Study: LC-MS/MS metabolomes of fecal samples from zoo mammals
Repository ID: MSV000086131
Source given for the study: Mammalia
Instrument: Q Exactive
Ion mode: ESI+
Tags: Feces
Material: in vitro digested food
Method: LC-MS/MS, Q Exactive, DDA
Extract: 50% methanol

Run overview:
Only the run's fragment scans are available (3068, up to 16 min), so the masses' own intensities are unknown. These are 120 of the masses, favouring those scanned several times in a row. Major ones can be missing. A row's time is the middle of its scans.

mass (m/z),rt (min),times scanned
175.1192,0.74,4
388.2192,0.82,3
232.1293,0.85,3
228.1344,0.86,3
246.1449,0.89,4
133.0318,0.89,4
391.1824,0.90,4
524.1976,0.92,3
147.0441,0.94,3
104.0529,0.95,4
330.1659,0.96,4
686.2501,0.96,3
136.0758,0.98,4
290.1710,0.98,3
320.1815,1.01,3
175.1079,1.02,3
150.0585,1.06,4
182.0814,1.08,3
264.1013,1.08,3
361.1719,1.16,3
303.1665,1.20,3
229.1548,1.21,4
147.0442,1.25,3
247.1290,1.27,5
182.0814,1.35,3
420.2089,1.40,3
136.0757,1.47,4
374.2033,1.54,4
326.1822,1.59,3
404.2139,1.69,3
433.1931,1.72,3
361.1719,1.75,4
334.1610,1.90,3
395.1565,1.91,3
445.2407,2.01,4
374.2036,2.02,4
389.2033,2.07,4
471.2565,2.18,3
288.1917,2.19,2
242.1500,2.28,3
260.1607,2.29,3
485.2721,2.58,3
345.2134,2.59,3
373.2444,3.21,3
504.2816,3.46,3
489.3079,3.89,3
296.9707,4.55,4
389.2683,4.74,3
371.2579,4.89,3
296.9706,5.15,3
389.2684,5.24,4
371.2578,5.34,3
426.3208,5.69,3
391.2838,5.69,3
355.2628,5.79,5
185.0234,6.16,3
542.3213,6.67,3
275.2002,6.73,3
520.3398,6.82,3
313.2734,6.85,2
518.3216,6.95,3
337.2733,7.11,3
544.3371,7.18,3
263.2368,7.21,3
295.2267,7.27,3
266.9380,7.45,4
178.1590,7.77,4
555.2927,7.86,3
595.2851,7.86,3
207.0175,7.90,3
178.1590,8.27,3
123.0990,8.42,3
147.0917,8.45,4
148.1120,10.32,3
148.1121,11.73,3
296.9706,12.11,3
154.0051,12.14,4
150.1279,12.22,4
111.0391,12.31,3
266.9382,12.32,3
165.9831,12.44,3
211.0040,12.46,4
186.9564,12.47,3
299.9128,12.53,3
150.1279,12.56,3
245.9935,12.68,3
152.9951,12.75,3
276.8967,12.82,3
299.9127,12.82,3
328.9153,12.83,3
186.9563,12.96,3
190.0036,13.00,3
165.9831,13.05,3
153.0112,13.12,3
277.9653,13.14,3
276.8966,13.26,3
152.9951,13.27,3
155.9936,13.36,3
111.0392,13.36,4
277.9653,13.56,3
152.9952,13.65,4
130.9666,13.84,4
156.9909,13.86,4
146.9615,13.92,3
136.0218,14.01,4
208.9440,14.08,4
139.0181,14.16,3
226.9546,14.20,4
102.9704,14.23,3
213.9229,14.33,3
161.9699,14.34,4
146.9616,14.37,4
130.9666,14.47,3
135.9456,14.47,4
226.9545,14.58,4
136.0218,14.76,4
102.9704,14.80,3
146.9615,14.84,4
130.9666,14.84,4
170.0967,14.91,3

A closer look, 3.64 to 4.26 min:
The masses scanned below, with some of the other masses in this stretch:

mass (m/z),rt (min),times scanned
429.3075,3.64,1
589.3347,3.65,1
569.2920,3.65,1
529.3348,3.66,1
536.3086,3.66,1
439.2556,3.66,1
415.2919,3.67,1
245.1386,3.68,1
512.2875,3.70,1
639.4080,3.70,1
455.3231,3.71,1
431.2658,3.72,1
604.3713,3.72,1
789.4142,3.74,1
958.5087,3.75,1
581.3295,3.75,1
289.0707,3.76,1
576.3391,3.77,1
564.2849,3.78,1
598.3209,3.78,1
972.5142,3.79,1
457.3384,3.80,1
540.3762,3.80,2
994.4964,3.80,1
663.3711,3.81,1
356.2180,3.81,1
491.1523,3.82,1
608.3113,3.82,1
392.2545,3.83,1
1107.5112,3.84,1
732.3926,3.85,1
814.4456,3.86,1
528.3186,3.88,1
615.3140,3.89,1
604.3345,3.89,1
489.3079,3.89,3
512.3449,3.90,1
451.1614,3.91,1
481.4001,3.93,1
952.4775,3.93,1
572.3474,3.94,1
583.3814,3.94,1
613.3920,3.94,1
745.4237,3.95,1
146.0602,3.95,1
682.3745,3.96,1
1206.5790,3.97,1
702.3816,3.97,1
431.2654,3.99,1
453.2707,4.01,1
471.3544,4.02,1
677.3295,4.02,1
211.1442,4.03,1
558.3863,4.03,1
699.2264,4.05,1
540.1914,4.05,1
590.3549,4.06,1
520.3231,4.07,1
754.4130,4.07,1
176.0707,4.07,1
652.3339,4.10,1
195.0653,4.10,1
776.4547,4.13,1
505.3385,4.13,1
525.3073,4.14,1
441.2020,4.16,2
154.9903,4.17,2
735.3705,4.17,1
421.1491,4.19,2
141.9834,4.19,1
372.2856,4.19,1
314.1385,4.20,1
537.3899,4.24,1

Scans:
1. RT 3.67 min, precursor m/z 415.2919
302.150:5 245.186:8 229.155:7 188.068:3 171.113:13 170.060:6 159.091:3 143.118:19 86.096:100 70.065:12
[M+H]+ of C20H38N4O5; a weak lead is CC(C)CC(NC(=O)C(CC(C)C)NC(=O)C(NC(=O)C(C)N)C(C)C)C(=O)O or something close to it. Confidence 0.51. Likely class: Polypeptides.

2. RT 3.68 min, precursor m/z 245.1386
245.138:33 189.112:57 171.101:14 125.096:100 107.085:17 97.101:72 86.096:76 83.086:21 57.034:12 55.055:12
Precursor loses C6H10O5 to 83.086. By mass alone: 125.096 C8H13O+, 107.085 C8H11+, 97.101 C7H13+, 86.096 C5H12N+, 83.086 C6H11+.

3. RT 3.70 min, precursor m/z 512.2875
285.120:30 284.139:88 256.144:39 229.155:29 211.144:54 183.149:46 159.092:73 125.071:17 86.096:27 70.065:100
By mass alone: 159.092 C10H11N2+, 125.071 C6H9N2O+, 86.096 C5H12N+, 70.065 C4H8N+. Tentative formulas, best first: C27H38N5O5+ 0.09.

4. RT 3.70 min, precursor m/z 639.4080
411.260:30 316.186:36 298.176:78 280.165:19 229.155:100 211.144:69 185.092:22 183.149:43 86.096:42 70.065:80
Peaks explained: 298.176 C14H24N3O4+, 229.155 C11H21N2O3+, 70.065 C4H8N+. Likely formula C31H54N6O8 ([M+H]+, ion C31H55N6O8+). Confidence 0.89. Likely class: Polypeptides.

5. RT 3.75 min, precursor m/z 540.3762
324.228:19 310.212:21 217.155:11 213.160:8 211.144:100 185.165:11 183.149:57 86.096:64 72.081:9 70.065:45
Likely formula C27H49N5O6 ([M+H]+, ion C27H50N5O6+). A better scan would help confirm this. Confidence 0.89.

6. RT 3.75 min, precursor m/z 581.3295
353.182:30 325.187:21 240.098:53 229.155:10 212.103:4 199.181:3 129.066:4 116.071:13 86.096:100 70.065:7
Likely formula C27H44N6O8 ([M+H]+, ion C27H45N6O8+). Confidence 1.00. Likely class: Polypeptides.

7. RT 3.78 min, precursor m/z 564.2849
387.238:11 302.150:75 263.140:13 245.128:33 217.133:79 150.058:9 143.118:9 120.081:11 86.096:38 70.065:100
Likely formula C27H41N5O6S ([M+H]+, ion C27H42N5O6S+). Confidence 0.98. Likely class: Polypeptides.
Candidates for C27H41N5O6S [M+H]+, with the chance of each:
CCC(C)C(NC(=O)CNC(=O)C(Cc1ccccc1)NC(=O)C1CCCN1)C(=O)NC(CCSC)C(=O)O (in silico): 0.07
CSCCC(NC(=O)C(CC(C)C)NC(=O)CNC(=O)C(Cc1ccccc1)NC(=O)C1CCCN1)C(=O)O (in silico): 0.06
something else: 0.87

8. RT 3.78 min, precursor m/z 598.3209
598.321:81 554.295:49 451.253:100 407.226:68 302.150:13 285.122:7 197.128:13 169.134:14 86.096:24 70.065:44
By mass alone: 169.134 C9H17N2O+, 86.096 C5H12N+, 70.065 C4H8N+.

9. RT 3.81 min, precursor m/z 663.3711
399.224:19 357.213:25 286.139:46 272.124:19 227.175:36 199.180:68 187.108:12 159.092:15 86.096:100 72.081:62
Likely formula C32H50N6O9 ([M+H]+, ion C32H51N6O9+). Confidence 0.97.

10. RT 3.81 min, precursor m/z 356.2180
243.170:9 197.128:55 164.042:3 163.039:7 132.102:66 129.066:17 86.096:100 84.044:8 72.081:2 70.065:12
Fragments: 197.128 C10H17N2O2+, 132.102 C6H14NO2+, 129.066 C5H9N2O2+, 86.096 C5H12N+. Composition C17H30N3O5+; not identified further. Confidence 1.00.

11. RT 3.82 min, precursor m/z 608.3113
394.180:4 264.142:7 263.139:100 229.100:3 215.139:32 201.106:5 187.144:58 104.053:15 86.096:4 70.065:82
Fragment formulas: 263.139 C14H19N2O3+, 215.139 C10H19N2O3+, 187.144 C9H19N2O2+, 70.065 C4H8N+. Likely formula C29H45N5O7S ([M+H]+, ion C29H46N5O7S+). Confidence 0.99.
Candidates for C29H45N5O7S [M+H]+, with the chance of each:
CCC(C)C(NC(=O)C(N)C(C)O)C(=O)NC(CCSC)C(=O)N1CCCC1C(=O)NC(Cc1ccccc1)C(=O)O (in silico): 0.12
something else: 0.88

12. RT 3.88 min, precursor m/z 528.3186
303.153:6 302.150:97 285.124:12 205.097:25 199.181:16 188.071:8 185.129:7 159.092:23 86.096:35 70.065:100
Assigned product ions: 302.150 C16H20N3O3+, 86.096 C5H12N+, 70.065 C4H8N+. Likely formula C28H41N5O5 ([M+H]+, ion C28H42N5O5+). Confidence 0.98.
Candidates for C28H41N5O5 [M+H]+, with the chance of each:
CCC(C)C(NC(=O)C(N)CC(C)C)C(=O)N1CCCC1C(=O)NC(Cc1c[nH]c2ccccc12)C(=O)O (in silico): 0.07
CCC(C)C(N)C(=O)NC(C(=O)N1CCCC1C(=O)NC(Cc1c[nH]c2ccccc12)C(=O)O)C(C)CC (in silico): 0.04
something else: 0.89

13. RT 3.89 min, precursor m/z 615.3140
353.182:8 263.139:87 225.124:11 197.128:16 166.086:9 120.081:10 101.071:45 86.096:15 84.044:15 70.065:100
Likely formula C30H42N6O8 ([M+H]+, ion C30H43N6O8+). Confidence 0.97.

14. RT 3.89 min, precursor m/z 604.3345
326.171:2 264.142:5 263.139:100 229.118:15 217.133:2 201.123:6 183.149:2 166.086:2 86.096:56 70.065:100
Assigned ions: 263.139 C14H19N2O3+, 229.118 C10H17N2O4+, 201.123 C9H17N2O3+, 86.096 C5H12N+, 70.065 C4H8N+. Composition C30H46N5O8+; not identified further. Confidence 1.00. Likely class: Polypeptides.

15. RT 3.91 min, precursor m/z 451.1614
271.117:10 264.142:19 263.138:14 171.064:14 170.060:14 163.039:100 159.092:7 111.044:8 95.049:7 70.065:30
By mass alone: 159.092 C10H11N2+, 111.044 C6H7O2+, 95.049 C6H7O+, 70.065 C4H8N+.

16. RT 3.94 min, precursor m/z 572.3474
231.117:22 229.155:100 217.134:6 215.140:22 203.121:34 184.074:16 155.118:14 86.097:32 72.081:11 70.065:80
Likely formula C27H49N5O6S ([M+H]+, ion C27H50N5O6S+). Confidence 0.96.

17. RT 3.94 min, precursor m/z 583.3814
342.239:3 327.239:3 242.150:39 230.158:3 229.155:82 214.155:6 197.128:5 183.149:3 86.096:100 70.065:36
Composition C28H51N6O7+; not identified further. Confidence 0.99. Likely class: Polypeptides.

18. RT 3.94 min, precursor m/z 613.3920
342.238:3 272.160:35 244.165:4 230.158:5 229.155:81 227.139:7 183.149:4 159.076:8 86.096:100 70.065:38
Assigned product ions: 229.155 C11H21N2O3+, 86.096 C5H12N+. Likely formula C29H52N6O8 ([M+H]+, ion C29H53N6O8+). Confidence 0.99. Likely class: Polypeptides.

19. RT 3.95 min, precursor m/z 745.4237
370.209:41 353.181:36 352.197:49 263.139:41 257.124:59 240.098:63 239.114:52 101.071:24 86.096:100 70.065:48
Likely formula C36H56N8O9 ([M+H]+, ion C36H57N8O9+). Confidence 0.97. Likely class: Polypeptides.

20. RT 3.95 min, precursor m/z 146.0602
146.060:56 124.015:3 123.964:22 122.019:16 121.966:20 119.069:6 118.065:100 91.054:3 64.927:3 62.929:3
Composition C9H8NO+; not identified further. Confidence 1.00. Likely class: Indoles and derivatives.

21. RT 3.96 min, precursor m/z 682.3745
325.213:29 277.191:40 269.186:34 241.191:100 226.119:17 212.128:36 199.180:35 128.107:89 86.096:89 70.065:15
By mass alone: 128.107 C7H14NO+, 86.096 C5H12N+, 70.065 C4H8N+.

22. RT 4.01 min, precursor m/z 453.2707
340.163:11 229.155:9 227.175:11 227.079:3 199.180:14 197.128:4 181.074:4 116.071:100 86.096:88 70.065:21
Likely formula C22H36N4O6 ([M+H]+, ion C22H37N4O6+). Confidence 0.79.

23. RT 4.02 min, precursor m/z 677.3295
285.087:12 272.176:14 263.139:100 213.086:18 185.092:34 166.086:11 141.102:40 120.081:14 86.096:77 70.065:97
Fragments: 263.139 C14H19N2O3+, 213.086 C9H13N2O4+, 185.092 C8H13N2O3+, 141.102 C7H13N2O+, 86.096 C5H12N+, 70.065 C4H8N+. Likely formula C35H44N6O8 ([M+H]+, ion C35H45N6O8+). Confidence 0.99. Likely class: Polypeptides.

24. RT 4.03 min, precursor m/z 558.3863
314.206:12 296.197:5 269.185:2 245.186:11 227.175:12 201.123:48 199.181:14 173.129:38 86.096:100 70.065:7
Peaks explained: 201.123 C9H17N2O3+, 173.129 C8H17N2O2+, 86.096 C5H12N+. Likely formula C27H51N5O7 ([M+H]+, ion C27H52N5O7+). Confidence 0.94.

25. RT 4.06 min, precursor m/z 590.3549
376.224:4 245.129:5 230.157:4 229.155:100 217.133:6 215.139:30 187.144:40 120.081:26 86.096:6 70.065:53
Likely formula C30H47N5O7 ([M+H]+, ion C30H48N5O7+). Confidence 0.99. Likely class: Polypeptides.

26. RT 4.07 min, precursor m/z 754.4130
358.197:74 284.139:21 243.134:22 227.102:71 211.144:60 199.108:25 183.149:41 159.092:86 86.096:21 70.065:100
Fragment formulas: 227.102 C10H15N2O4+, 211.144 C11H19N2O2+, 159.092 C10H11N2+, 70.065 C4H8N+. Tentative composition C38H56N7O9+. Confidence 0.71.
Candidates for C38H55N7O9 [M+H]+, with the chance of each:
CCC(C)C(NC(=O)C(CC(C)C)NC(=O)C(Cc1c[nH]c2ccccc12)NC(=O)C1CCCN1C(=O)C1CCCN1C(=O)CCC(N)C(=O)O)C(=O)O (in silico): 0.11
something else: 0.89

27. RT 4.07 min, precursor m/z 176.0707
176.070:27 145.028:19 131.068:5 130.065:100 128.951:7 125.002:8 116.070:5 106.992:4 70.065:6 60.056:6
Precursor loses CH5N to 145.028, CH2O2 to 130.065. Likely formula C10H9NO2 ([M+H]+, ion C10H10NO2+). Confidence 0.93. Likely class: Indoles and derivatives. A better scan would help confirm this.
Candidates for C10H9NO2 [M+H]+, with the chance of each:
Indole-3-acetic acid, O=C(O)Cc1c[nH]c2ccccc12: 0.45
something else: 0.55

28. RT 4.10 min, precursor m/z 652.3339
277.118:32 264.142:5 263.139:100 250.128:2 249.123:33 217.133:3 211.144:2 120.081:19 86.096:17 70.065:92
Assigned ions: 263.139 C14H19N2O3+, 249.123 C13H17N2O3+, 70.065 C4H8N+. Tentative composition C34H46N5O8+. Confidence 0.71.

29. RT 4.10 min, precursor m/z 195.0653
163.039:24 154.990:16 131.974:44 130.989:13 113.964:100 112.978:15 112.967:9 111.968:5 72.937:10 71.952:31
Precursor loses CH4O to 163.039. Tentative composition C10H11O4+. Some main peaks are unassigned, so the spectrum may be mixed.

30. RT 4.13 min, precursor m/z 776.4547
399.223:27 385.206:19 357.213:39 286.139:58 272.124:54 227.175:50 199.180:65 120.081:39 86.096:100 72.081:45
Likely formula C38H61N7O10 ([M+H]+, ion C38H62N7O10+). Confidence 0.89.

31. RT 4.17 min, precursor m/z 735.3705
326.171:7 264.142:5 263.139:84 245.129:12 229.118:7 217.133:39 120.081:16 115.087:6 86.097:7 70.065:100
Fragment formulas: 263.139 C14H19N2O3+, 217.133 C13H17N2O+, 120.081 C8H10N+, 70.065 C4H8N+. Composition C38H51N6O9+; not identified further. Confidence 0.95.

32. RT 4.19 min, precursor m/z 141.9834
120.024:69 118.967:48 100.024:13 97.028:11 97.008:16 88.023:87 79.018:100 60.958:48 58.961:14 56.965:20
By mass alone: 79.018 C5H3O+.

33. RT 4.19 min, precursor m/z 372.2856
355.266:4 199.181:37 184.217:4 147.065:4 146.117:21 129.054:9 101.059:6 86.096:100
Likely formula C19H37N3O4 ([M+H]+, ion C19H38N3O4+). Confidence 0.97.

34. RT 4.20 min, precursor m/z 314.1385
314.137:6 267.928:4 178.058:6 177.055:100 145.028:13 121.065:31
Composition C18H20NO4+; not identified further. Confidence 1.00. Likely class: Phenols.

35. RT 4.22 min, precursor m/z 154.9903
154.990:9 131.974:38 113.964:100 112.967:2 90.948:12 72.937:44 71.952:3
Reads as inorganic or metal-containing ion. Confidence 0.80.

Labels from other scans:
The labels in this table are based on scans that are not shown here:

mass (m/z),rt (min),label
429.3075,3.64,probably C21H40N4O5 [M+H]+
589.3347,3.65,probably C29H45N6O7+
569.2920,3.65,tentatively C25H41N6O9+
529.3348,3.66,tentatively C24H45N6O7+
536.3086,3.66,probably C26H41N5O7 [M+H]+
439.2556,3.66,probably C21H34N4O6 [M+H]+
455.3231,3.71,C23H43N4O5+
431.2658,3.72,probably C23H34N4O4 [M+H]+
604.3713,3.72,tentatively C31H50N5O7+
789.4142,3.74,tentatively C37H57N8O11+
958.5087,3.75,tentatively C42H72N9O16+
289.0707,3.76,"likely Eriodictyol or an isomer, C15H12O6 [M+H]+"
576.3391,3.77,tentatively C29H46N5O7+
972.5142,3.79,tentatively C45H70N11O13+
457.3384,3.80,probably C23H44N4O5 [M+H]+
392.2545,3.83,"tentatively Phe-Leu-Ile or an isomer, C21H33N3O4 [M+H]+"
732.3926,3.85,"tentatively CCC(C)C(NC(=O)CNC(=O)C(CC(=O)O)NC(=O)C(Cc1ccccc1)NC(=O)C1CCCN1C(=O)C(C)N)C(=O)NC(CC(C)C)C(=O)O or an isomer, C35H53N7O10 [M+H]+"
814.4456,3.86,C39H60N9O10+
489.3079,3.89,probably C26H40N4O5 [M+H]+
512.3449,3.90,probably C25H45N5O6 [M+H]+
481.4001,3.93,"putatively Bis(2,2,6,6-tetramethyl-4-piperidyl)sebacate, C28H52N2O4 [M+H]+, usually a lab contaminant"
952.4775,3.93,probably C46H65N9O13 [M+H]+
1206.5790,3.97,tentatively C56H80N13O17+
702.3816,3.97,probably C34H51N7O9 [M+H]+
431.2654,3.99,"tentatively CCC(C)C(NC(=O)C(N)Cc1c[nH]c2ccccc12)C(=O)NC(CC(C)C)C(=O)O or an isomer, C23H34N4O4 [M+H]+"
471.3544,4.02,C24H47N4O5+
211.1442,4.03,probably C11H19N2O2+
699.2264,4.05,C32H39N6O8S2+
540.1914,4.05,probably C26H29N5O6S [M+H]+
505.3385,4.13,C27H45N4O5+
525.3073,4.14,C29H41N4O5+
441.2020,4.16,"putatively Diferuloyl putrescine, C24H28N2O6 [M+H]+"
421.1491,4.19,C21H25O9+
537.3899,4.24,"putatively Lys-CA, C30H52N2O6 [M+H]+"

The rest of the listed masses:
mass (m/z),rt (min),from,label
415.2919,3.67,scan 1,"tentatively CC(C)CC(NC(=O)C(CC(C)C)NC(=O)C(NC(=O)C(C)N)C(C)C)C(=O)O or an isomer, C20H38N4O5 [M+H]+"
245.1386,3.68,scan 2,no label
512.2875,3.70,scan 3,no label
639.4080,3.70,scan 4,probably C31H54N6O8 [M+H]+
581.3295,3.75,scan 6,probably C27H44N6O8 [M+H]+
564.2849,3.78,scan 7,probably C27H41N5O6S [M+H]+
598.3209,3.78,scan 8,no label
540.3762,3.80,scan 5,probably C27H49N5O6 [M+H]+
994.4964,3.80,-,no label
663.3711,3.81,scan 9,probably C32H50N6O9 [M+H]+
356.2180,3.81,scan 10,C17H30N3O5+
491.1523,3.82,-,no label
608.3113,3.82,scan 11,probably C29H45N5O7S [M+H]+
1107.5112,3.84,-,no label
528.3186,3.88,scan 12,probably C28H41N5O5 [M+H]+
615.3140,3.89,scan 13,probably C30H42N6O8 [M+H]+
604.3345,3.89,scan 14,C30H46N5O8+
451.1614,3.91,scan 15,no label
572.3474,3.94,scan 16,probably C27H49N5O6S [M+H]+
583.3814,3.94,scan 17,C28H51N6O7+
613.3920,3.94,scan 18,probably C29H52N6O8 [M+H]+
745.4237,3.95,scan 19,probably C36H56N8O9 [M+H]+
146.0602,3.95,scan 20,C9H8NO+
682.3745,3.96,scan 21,no label
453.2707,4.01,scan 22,probably C22H36N4O6 [M+H]+
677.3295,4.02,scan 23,probably C35H44N6O8 [M+H]+
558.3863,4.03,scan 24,probably C27H51N5O7 [M+H]+
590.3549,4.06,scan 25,probably C30H47N5O7 [M+H]+
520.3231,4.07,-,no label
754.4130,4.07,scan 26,tentatively C38H56N7O9+
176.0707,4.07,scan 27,probably C10H9NO2 [M+H]+
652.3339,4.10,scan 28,tentatively C34H46N5O8+
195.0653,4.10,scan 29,tentatively C10H11O4+ (the spectrum may be mixed)
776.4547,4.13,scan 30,probably C38H61N7O10 [M+H]+
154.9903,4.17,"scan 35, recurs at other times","probably an inorganic or metal-containing ion (perhaps background, or a peak's tail)"
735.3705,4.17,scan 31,C38H51N6O9+
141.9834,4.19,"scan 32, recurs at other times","no label (perhaps background, or a peak's tail)"
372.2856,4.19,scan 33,probably C19H37N3O4 [M+H]+
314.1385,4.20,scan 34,C18H20NO4+